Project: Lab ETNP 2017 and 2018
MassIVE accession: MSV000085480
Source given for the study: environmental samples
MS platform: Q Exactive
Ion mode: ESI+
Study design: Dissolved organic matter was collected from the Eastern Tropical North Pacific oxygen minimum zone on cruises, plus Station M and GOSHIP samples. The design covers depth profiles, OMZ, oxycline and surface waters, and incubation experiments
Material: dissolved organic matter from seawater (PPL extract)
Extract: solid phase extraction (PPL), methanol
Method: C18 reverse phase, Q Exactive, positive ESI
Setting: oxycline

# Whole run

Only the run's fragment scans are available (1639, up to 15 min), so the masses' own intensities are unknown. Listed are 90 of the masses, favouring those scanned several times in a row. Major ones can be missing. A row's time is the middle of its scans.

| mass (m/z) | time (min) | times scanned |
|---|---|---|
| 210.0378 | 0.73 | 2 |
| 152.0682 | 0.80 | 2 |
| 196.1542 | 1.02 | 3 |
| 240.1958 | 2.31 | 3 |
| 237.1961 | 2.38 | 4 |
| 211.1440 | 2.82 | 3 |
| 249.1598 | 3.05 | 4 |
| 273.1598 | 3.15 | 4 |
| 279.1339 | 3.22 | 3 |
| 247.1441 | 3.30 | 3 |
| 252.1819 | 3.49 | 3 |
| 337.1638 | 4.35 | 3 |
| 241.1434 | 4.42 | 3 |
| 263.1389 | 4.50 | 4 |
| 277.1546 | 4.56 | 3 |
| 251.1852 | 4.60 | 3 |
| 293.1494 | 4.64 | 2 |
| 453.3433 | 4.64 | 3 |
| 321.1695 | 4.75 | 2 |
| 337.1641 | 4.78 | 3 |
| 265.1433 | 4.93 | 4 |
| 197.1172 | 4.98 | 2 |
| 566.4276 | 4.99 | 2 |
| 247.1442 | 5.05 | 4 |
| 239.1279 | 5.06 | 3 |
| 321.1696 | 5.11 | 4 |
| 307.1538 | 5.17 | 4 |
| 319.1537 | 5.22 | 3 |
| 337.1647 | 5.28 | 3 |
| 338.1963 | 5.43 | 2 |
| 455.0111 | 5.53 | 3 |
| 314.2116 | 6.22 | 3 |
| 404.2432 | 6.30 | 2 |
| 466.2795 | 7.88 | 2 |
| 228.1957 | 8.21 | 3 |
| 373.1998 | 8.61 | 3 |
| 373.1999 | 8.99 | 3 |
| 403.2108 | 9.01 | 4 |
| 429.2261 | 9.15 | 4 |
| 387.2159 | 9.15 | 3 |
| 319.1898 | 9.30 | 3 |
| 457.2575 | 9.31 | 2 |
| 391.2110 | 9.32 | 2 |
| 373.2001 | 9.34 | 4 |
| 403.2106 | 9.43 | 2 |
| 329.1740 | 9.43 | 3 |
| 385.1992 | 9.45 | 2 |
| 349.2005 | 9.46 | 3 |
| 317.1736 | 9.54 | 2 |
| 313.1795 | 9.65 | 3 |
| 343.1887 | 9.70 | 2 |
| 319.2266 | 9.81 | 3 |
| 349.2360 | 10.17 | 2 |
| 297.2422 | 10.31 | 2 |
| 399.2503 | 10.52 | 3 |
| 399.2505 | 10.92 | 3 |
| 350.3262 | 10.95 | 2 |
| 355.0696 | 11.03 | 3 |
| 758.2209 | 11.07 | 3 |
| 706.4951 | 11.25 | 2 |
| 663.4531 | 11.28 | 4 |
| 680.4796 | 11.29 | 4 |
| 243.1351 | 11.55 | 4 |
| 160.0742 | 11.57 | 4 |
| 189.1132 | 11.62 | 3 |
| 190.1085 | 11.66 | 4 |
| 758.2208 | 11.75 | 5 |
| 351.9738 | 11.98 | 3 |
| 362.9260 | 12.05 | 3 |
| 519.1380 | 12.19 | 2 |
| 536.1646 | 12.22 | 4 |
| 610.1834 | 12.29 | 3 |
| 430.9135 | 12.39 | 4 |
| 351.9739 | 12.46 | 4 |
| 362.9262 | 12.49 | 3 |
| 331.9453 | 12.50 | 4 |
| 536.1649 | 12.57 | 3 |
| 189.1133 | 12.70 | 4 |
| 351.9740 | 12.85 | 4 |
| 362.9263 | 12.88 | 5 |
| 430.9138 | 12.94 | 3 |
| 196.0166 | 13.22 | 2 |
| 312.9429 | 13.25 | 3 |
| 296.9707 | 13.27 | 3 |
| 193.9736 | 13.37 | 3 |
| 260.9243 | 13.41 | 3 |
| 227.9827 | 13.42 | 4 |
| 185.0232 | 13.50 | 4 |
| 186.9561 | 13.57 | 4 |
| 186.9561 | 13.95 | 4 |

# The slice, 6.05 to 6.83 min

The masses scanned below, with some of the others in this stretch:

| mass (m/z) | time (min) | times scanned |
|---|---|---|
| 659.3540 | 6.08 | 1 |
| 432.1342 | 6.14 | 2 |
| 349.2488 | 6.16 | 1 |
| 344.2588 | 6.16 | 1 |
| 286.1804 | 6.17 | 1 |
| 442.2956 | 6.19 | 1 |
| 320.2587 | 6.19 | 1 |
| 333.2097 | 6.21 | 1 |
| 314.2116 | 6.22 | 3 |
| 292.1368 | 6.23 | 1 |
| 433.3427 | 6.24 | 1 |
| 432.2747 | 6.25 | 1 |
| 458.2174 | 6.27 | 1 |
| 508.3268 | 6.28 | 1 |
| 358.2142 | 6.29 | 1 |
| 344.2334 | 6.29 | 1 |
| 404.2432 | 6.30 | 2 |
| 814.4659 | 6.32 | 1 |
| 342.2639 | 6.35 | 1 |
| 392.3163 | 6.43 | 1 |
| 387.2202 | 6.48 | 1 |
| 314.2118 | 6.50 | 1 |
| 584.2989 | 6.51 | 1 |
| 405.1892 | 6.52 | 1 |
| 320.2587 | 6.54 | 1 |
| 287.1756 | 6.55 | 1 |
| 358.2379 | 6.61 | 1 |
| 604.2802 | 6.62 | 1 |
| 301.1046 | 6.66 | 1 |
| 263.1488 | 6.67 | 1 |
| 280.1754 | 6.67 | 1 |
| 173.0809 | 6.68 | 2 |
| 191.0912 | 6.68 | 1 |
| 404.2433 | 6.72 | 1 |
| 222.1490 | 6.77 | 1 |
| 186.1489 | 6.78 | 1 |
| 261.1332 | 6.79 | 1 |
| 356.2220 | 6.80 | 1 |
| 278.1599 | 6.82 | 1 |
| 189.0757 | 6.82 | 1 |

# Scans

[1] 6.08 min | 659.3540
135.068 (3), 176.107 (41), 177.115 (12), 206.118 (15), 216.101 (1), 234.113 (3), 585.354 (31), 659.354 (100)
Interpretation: Tentative formulas, best first: C35H51N2O10+ 0.15. Losses from the precursor: C2H2O3 to 585.354.

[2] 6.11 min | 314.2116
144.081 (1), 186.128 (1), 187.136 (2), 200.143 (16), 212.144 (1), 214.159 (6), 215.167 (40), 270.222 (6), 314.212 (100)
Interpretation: Best ion formula, uncertain: C20H28NO2+. A better scan would help confirm this. Estimated probability 0.81.
Peaks: m/z 200.143 C14H18N+ (C6H10O2 lost); m/z 214.159 C15H20N+ (C5H8O2 lost); m/z 215.167 C15H21N+•; m/z 270.222 C19H28N+ (CO2 lost); m/z 314.212 C20H28NO2+ precursor

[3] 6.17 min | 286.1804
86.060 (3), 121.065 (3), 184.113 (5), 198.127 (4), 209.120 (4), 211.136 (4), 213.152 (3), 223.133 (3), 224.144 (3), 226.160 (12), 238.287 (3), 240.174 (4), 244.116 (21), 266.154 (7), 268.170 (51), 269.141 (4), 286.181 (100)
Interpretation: C18H24NO2+; most likely C18H23NO2 as [M+H]+. No structure assigned. Estimated probability 0.72.
Peaks: m/z 86.060 C4H8NO+; m/z 121.065 C8H9O+ (C10H15NO lost); m/z 184.113 C13H14N+ (C5H10O2 lost); m/z 198.127 C14H16N+ (C4H8O2 lost); m/z 224.144 C16H18N+ (C2H6O2 lost); m/z 226.160 C16H20N+ (C2H4O2 lost); m/z 240.174 C17H22N+ (CH2O2 lost); m/z 268.170 C18H22NO+ (H2O lost); m/z 286.181 C18H24NO2+ precursor

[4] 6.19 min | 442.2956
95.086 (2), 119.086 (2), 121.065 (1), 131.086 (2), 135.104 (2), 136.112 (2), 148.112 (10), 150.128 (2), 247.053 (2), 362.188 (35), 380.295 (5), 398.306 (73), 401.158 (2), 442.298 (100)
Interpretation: Tentative formulas, best first: C27H40NO4+ 0.48. Losses from the precursor: CO2 to 398.306. Fragments with one fitting formula: 148.112 C10H14N+.

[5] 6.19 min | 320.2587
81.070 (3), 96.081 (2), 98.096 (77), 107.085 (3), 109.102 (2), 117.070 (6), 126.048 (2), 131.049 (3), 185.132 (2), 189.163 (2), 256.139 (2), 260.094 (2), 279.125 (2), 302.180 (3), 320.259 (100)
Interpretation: Best ion formula, uncertain: C20H34NO2+. Estimated probability 0.83.
Peaks: m/z 98.096 C6H12N+; m/z 107.085 C8H11+; m/z 117.070 C9H9+; m/z 320.259 C20H34NO2+ precursor

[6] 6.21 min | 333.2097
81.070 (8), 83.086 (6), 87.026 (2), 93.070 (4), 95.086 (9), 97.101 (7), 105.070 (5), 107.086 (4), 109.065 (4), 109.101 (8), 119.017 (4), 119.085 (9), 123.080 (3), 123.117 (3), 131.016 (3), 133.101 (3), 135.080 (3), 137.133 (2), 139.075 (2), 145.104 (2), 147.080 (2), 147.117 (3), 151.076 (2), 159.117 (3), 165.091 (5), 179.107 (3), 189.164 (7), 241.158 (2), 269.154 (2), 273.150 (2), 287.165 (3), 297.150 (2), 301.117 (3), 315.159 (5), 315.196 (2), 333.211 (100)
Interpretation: Tentative formulas, best first: C17H33O4S+ 0.84. If right, neutral C17H32O4S, [M+H]+. Assuming C17H33O4S+: fragments: 189.164 C14H21+, 179.107 C11H15O2+, 165.091 C10H13O2+, 159.117 C12H15+, 151.076 C9H11O2+, 147.117 C11H15+, 147.080 C10H11O+, 145.104 C8H17S+, 139.075 C8H11O2+, 137.133 C10H17+, 135.080 C9H11O+, 133.101 C10H13+, 131.016 C5H7O2S+, 123.117 C9H15+, 123.080 C8H11O+, 119.085 C9H11+, 119.017 C4H7O2S+, 109.101 C8H13+, 109.065 C7H9O+, 107.086 C8H11+, 105.070 C8H9+, 97.101 C7H13+, 95.086 C7H11+, 93.070 C7H9+, 87.026 C4H7S+, 83.086 C6H11+, 81.070 C6H9+.

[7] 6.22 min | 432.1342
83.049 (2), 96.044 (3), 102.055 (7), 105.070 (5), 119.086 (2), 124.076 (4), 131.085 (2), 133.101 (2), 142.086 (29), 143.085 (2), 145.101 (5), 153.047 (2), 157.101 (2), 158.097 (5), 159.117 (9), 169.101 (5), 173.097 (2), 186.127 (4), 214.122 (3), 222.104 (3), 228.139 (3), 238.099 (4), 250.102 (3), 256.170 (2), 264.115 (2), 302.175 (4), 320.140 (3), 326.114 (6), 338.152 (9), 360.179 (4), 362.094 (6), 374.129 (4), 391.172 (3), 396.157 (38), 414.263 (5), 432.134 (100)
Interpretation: Tentative formulas, best first: C24H24ClNNaO3+ 0.23. Losses from the precursor: HCl to 396.157. Fragments with one fitting formula: 169.101 C13H13+, 159.117 C12H15+, 158.097 C11H12N+, 157.101 C12H13+, 145.101 C11H13+, 142.086 C7H12NO2+, 133.101 C10H13+, 131.085 C10H11+, 124.076 C7H10NO+, 119.086 C9H11+, 105.070 C8H9+, 102.055 C4H8NO2+, 96.044 C5H6NO+, 83.049 C5H7O+.

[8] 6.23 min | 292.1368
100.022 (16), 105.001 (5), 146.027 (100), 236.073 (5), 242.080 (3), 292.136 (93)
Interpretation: Tentative formulas, best first: C16H22NO2S+ 0.74. If right, neutral C16H21NO2S, [M+H]+. Assuming C16H22NO2S+: fragments: 236.073 C12H14NO2S+, 146.027 C5H8NO2S+, 105.001 C3H5O2S+, 100.022 C4H6NS+.

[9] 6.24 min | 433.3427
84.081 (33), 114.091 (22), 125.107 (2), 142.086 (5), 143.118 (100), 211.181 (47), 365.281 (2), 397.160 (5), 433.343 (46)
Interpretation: Best ion formula, uncertain: C26H45N2O3+. Estimated probability 0.64.
Peaks: m/z 84.081 C5H10N+; m/z 114.091 C6H12NO+; m/z 142.086 C7H12NO2+; m/z 143.118 C7H15N2O+; m/z 211.181 C12H23N2O+; m/z 433.343 C26H45N2O3+ precursor

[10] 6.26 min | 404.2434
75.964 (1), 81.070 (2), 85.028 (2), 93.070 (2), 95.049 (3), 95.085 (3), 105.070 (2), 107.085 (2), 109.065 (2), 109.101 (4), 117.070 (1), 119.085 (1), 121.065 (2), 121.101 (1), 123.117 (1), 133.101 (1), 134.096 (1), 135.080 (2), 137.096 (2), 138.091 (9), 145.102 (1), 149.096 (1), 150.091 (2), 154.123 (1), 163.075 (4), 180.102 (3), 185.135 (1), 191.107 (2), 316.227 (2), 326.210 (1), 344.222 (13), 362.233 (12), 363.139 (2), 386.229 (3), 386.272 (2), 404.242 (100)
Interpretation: C23H34NO5+; most likely C23H33NO5 as [M+H]+. No structure assigned. Estimated probability 0.85.
Peaks: m/z 81.070 C6H9+; m/z 85.028 C4H5O2+; m/z 93.070 C7H9+; m/z 95.049 C6H7O+; m/z 95.085 C7H11+; m/z 105.070 C8H9+; m/z 107.085 C8H11+; m/z 109.065 C7H9O+; m/z 109.101 C8H13+; m/z 117.070 C9H9+; m/z 119.085 C9H11+; m/z 121.065 C8H9O+; m/z 121.101 C9H13+; m/z 123.117 C9H15+; m/z 133.101 C10H13+; m/z 134.096 C9H12N+; m/z 135.080 C9H11O+; m/z 137.096 C9H13O+; m/z 138.091 C8H12NO+; m/z 145.102 C11H13+; m/z 149.096 C10H13O+; m/z 150.091 C9H12NO+; m/z 154.123 C9H16NO+; m/z 163.075 C10H11O2+; m/z 180.102 C10H14NO2+; m/z 191.107 C12H15O2+; m/z 316.227 C20H30NO2+ (C3H4O3 lost); m/z 344.222 C21H30NO3+ (C2H4O2 lost); m/z 362.233 C21H32NO4+ (C2H2O lost); m/z 404.242 C23H34NO5+ precursor

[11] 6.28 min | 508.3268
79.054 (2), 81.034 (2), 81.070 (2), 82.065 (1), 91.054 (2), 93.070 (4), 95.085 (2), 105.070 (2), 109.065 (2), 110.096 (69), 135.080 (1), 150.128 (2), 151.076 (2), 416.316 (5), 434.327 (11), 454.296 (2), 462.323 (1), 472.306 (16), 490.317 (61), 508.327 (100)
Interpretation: Composition C28H46NO7+; not identified further. Estimated probability 1.00.
Peaks: m/z 93.070 C7H9+; m/z 110.096 C7H12N+; m/z 416.316 C26H42NO3+ (C2H4O4 lost); m/z 434.327 C26H44NO4+ (C2H2O3 lost); m/z 472.306 C28H42NO5+ (2 H2O lost); m/z 490.317 C28H44NO6+ (H2O lost); m/z 508.327 C28H46NO7+ precursor

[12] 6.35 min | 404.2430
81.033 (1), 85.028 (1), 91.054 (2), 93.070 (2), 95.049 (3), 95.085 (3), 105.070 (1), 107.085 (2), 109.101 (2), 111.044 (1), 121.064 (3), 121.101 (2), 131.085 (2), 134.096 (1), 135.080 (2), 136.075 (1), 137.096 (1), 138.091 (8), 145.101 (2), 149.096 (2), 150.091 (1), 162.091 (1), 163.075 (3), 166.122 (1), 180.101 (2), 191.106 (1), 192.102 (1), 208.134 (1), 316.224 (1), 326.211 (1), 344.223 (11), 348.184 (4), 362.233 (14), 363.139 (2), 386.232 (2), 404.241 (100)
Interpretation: C23H34NO5+; most likely C23H33NO5 as [M+H]+. No structure assigned. Estimated probability 0.84.
Peaks: m/z 81.033 C5H5O+; m/z 85.028 C4H5O2+; m/z 91.054 C7H7+; m/z 93.070 C7H9+; m/z 95.049 C6H7O+; m/z 95.085 C7H11+; m/z 105.070 C8H9+; m/z 107.085 C8H11+; m/z 109.101 C8H13+; m/z 111.044 C6H7O2+; m/z 121.064 C8H9O+; m/z 121.101 C9H13+; m/z 131.085 C10H11+; m/z 134.096 C9H12N+; m/z 135.080 C9H11O+; m/z 136.075 C8H10NO+; m/z 137.096 C9H13O+; m/z 138.091 C8H12NO+; m/z 145.101 C11H13+; m/z 149.096 C10H13O+; m/z 150.091 C9H12NO+; m/z 162.091 C10H12NO+; m/z 163.075 C10H11O2+; m/z 166.122 C10H16NO+; m/z 180.101 C10H14NO2+; m/z 191.106 C12H15O2+; m/z 192.102 C11H14NO2+; m/z 208.134 C12H18NO2+ (C11H16O3 lost); m/z 326.211 C21H28NO2+ (C2H6O3 lost); m/z 344.223 C21H30NO3+ (C2H4O2 lost); m/z 362.233 C21H32NO4+ (C2H2O lost); m/z 386.232 C23H32NO4+ (H2O lost); m/z 404.241 C23H34NO5+ precursor

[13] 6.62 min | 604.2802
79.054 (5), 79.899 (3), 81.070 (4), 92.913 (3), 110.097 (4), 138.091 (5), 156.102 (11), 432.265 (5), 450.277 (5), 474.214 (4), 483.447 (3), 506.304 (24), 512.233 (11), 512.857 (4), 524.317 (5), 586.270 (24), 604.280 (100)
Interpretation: Losses from the precursor: H2O to 586.270, H3PO4 to 506.304. Fragments with one fitting formula: 156.102 C8H14NO2+, 138.091 C8H12NO+, 110.097 C7H12N+, 81.070 C6H9+, 79.054 C6H7+.

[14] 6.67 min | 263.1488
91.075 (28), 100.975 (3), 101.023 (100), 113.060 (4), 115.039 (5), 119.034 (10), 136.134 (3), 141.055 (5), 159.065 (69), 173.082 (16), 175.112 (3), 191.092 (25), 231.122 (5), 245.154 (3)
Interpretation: C12H23O6+; most likely C12H22O6 as [M+H]+. No structure assigned. Estimated probability 0.99.
Ranked candidates for C12H22O6 [M+H]+: bis(2-methoxypropyl) butanedioate, COC(C)COC(=O)CCC(=O)OCC(C)OC: 0.09; bis(3-methoxypropyl) butanedioate, COCCCOC(=O)CCC(=O)OCCCOC (in silico): 0.06; bis(1-methoxypropan-2-yl) butanedioate, COCC(C)OC(=O)CCC(=O)OC(C)COC (in silico): 0.03; other: 0.82
Peaks: m/z 91.075 C4H11O2+ (C8H12O4 lost); m/z 101.023 C4H5O3+ (C8H18O3 lost); m/z 113.060 C6H9O2+ (C6H14O4 lost); m/z 115.039 C5H7O3+ (C7H16O3 lost); m/z 119.034 C4H7O4+ (C8H16O2 lost); m/z 141.055 C7H9O3+; m/z 159.065 C7H11O4+ (C5H12O2 lost); m/z 173.082 C8H13O4+ (C4H10O2 lost); m/z 191.092 C8H15O5+ (C4H8O lost); m/z 231.122 C11H19O5+ (CH4O lost)

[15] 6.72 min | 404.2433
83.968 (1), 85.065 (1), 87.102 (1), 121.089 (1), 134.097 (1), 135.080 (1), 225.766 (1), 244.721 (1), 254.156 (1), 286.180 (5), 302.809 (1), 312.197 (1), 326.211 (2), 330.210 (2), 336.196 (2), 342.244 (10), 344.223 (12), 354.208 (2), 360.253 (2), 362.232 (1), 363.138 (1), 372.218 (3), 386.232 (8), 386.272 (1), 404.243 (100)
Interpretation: Composition C23H34NO5+; not identified further. Estimated probability 0.91.
Peaks: m/z 85.065 C5H9O+; m/z 121.089 C8H11N+•; m/z 134.097 C9H12N+; m/z 135.080 C9H11O+; m/z 286.180 C18H24NO2+ (C5H10O3 lost); m/z 312.197 C20H26NO2+ (C3H8O3 lost); m/z 326.211 C21H28NO2+ (C2H6O3 lost); m/z 336.196 C22H26NO2+; m/z 342.244 C22H32NO2+ (CH2O3 lost); m/z 344.223 C21H30NO3+ (C2H4O2 lost); m/z 354.208 C22H28NO3+; m/z 360.253 C22H34NO3+ (CO2 lost); m/z 362.232 C21H32NO4+ (C2H2O lost); m/z 372.218 C22H30NO4+ (CH4O lost); m/z 386.232 C23H32NO4+ (H2O lost); m/z 404.243 C23H34NO5+ precursor

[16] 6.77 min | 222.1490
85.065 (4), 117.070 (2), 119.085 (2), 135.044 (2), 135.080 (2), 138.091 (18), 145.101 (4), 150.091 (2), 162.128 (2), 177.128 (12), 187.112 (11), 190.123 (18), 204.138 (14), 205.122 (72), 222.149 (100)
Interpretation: Composition C13H20NO2+; not identified further. Estimated probability 0.99.
Peaks: m/z 85.065 C5H9O+ (C8H11NO lost); m/z 138.091 C8H12NO+ (C5H8O lost); m/z 145.101 C11H13+ (C2H7NO2 lost); m/z 177.128 C12H17O+ (CH3NO lost); m/z 187.112 C13H15O+ (H2O + NH3 lost); m/z 190.123 C12H16NO+ (CH4O lost); m/z 204.138 C13H18NO+ (H2O lost); m/z 205.122 C13H17O2+ (NH3 lost); m/z 222.149 C13H20NO2+ precursor

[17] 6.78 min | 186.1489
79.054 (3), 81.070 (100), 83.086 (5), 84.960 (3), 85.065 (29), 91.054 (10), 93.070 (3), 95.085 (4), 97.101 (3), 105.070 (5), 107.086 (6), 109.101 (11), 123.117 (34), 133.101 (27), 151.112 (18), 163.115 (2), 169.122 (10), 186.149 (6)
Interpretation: Composition C10H20NO2+; not identified further. Estimated probability 1.00.
Peaks: m/z 81.070 C6H9+ (C4H11NO2 lost); m/z 83.086 C6H11+ (C4H9NO2 lost); m/z 85.065 C5H9O+ (C5H11NO lost); m/z 91.054 C7H7+; m/z 95.085 C7H11+ (C3H9NO2 lost); m/z 105.070 C8H9+; m/z 107.086 C8H11+; m/z 109.101 C8H13+ (C2H7NO2 lost); m/z 123.117 C9H15+ (CH5NO2 lost); m/z 133.101 C10H13+ (2 H2O + NH3 lost); m/z 151.112 C10H15O+ (H2O + NH3 lost); m/z 169.122 C10H17O2+ (NH3 lost); m/z 186.149 C10H20NO2+ precursor

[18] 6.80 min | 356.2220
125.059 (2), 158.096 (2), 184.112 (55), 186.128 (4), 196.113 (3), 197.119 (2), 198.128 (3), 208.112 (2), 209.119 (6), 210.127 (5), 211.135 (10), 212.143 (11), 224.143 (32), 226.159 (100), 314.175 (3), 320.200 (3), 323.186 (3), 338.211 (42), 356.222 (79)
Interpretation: Composition C22H30NO3+; not identified further. Estimated probability 1.00.
Peaks: m/z 184.112 C13H14N+ (C9H16O3 lost); m/z 210.127 C15H16N+ (C7H14O3 lost); m/z 211.135 C15H17N+•; m/z 212.143 C15H18N+ (C7H12O3 lost); m/z 224.143 C16H18N+ (C6H12O3 lost); m/z 226.159 C16H20N+ (C6H10O3 lost); m/z 338.211 C22H28NO2+ (H2O lost); m/z 356.222 C22H30NO3+ precursor

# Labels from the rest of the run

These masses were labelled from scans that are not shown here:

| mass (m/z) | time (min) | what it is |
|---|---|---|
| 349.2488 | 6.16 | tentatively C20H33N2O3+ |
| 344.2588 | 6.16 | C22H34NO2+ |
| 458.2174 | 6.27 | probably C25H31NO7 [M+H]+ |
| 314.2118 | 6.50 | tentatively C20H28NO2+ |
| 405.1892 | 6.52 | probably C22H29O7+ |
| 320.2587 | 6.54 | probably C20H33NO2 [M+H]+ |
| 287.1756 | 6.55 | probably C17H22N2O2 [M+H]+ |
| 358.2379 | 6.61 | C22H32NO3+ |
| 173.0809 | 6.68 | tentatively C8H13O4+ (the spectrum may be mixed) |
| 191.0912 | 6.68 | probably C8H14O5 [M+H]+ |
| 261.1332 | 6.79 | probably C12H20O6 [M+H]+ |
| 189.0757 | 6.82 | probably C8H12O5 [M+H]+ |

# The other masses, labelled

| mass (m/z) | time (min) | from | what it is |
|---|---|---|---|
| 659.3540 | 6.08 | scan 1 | unknown |
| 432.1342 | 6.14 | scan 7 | unknown |
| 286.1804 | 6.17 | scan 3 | probably C18H23NO2 [M+H]+ |
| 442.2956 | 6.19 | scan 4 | unknown |
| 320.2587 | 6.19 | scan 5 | tentatively C20H34NO2+ |
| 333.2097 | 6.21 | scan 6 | unknown |
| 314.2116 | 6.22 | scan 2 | tentatively C20H28NO2+ |
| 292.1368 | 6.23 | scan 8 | unknown |
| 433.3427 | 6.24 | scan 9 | tentatively C26H45N2O3+ |
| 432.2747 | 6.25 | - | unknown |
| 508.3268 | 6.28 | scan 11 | C28H46NO7+ |
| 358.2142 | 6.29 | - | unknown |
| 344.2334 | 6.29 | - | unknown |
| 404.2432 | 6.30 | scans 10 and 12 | probably C23H33NO5 [M+H]+ |
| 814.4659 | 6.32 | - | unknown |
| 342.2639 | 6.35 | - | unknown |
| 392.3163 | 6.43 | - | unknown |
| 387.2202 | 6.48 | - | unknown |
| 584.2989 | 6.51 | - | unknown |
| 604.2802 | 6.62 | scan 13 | unknown |
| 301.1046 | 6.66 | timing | probably [M+K]+ of the molecule that gives 263.1488 (C12H22O6) |
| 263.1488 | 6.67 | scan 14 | probably C12H22O6 [M+H]+ |
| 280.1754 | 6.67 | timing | probably [M+NH4]+ of the molecule that gives 263.1488 (C12H22O6) |
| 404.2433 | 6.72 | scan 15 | C23H34NO5+ |
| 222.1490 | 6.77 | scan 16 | C13H20NO2+ |
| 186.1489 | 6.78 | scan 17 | C10H20NO2+ |
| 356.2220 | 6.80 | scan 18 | C22H30NO3+ |
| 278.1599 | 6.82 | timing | probably [M+NH4]+ of the molecule that gives 261.1332 (C12H20O6) |

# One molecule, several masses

- At 6.67 min, 3 masses probably come from one molecule, C12H22O6: 263.1488 [M+H]+, 280.1754 [M+NH4]+ and 301.1046 [M+K]+.
- At 6.79 min, 2 masses probably come from one molecule, C12H20O6: 261.1332 [M+H]+ and 278.1599 [M+NH4]+.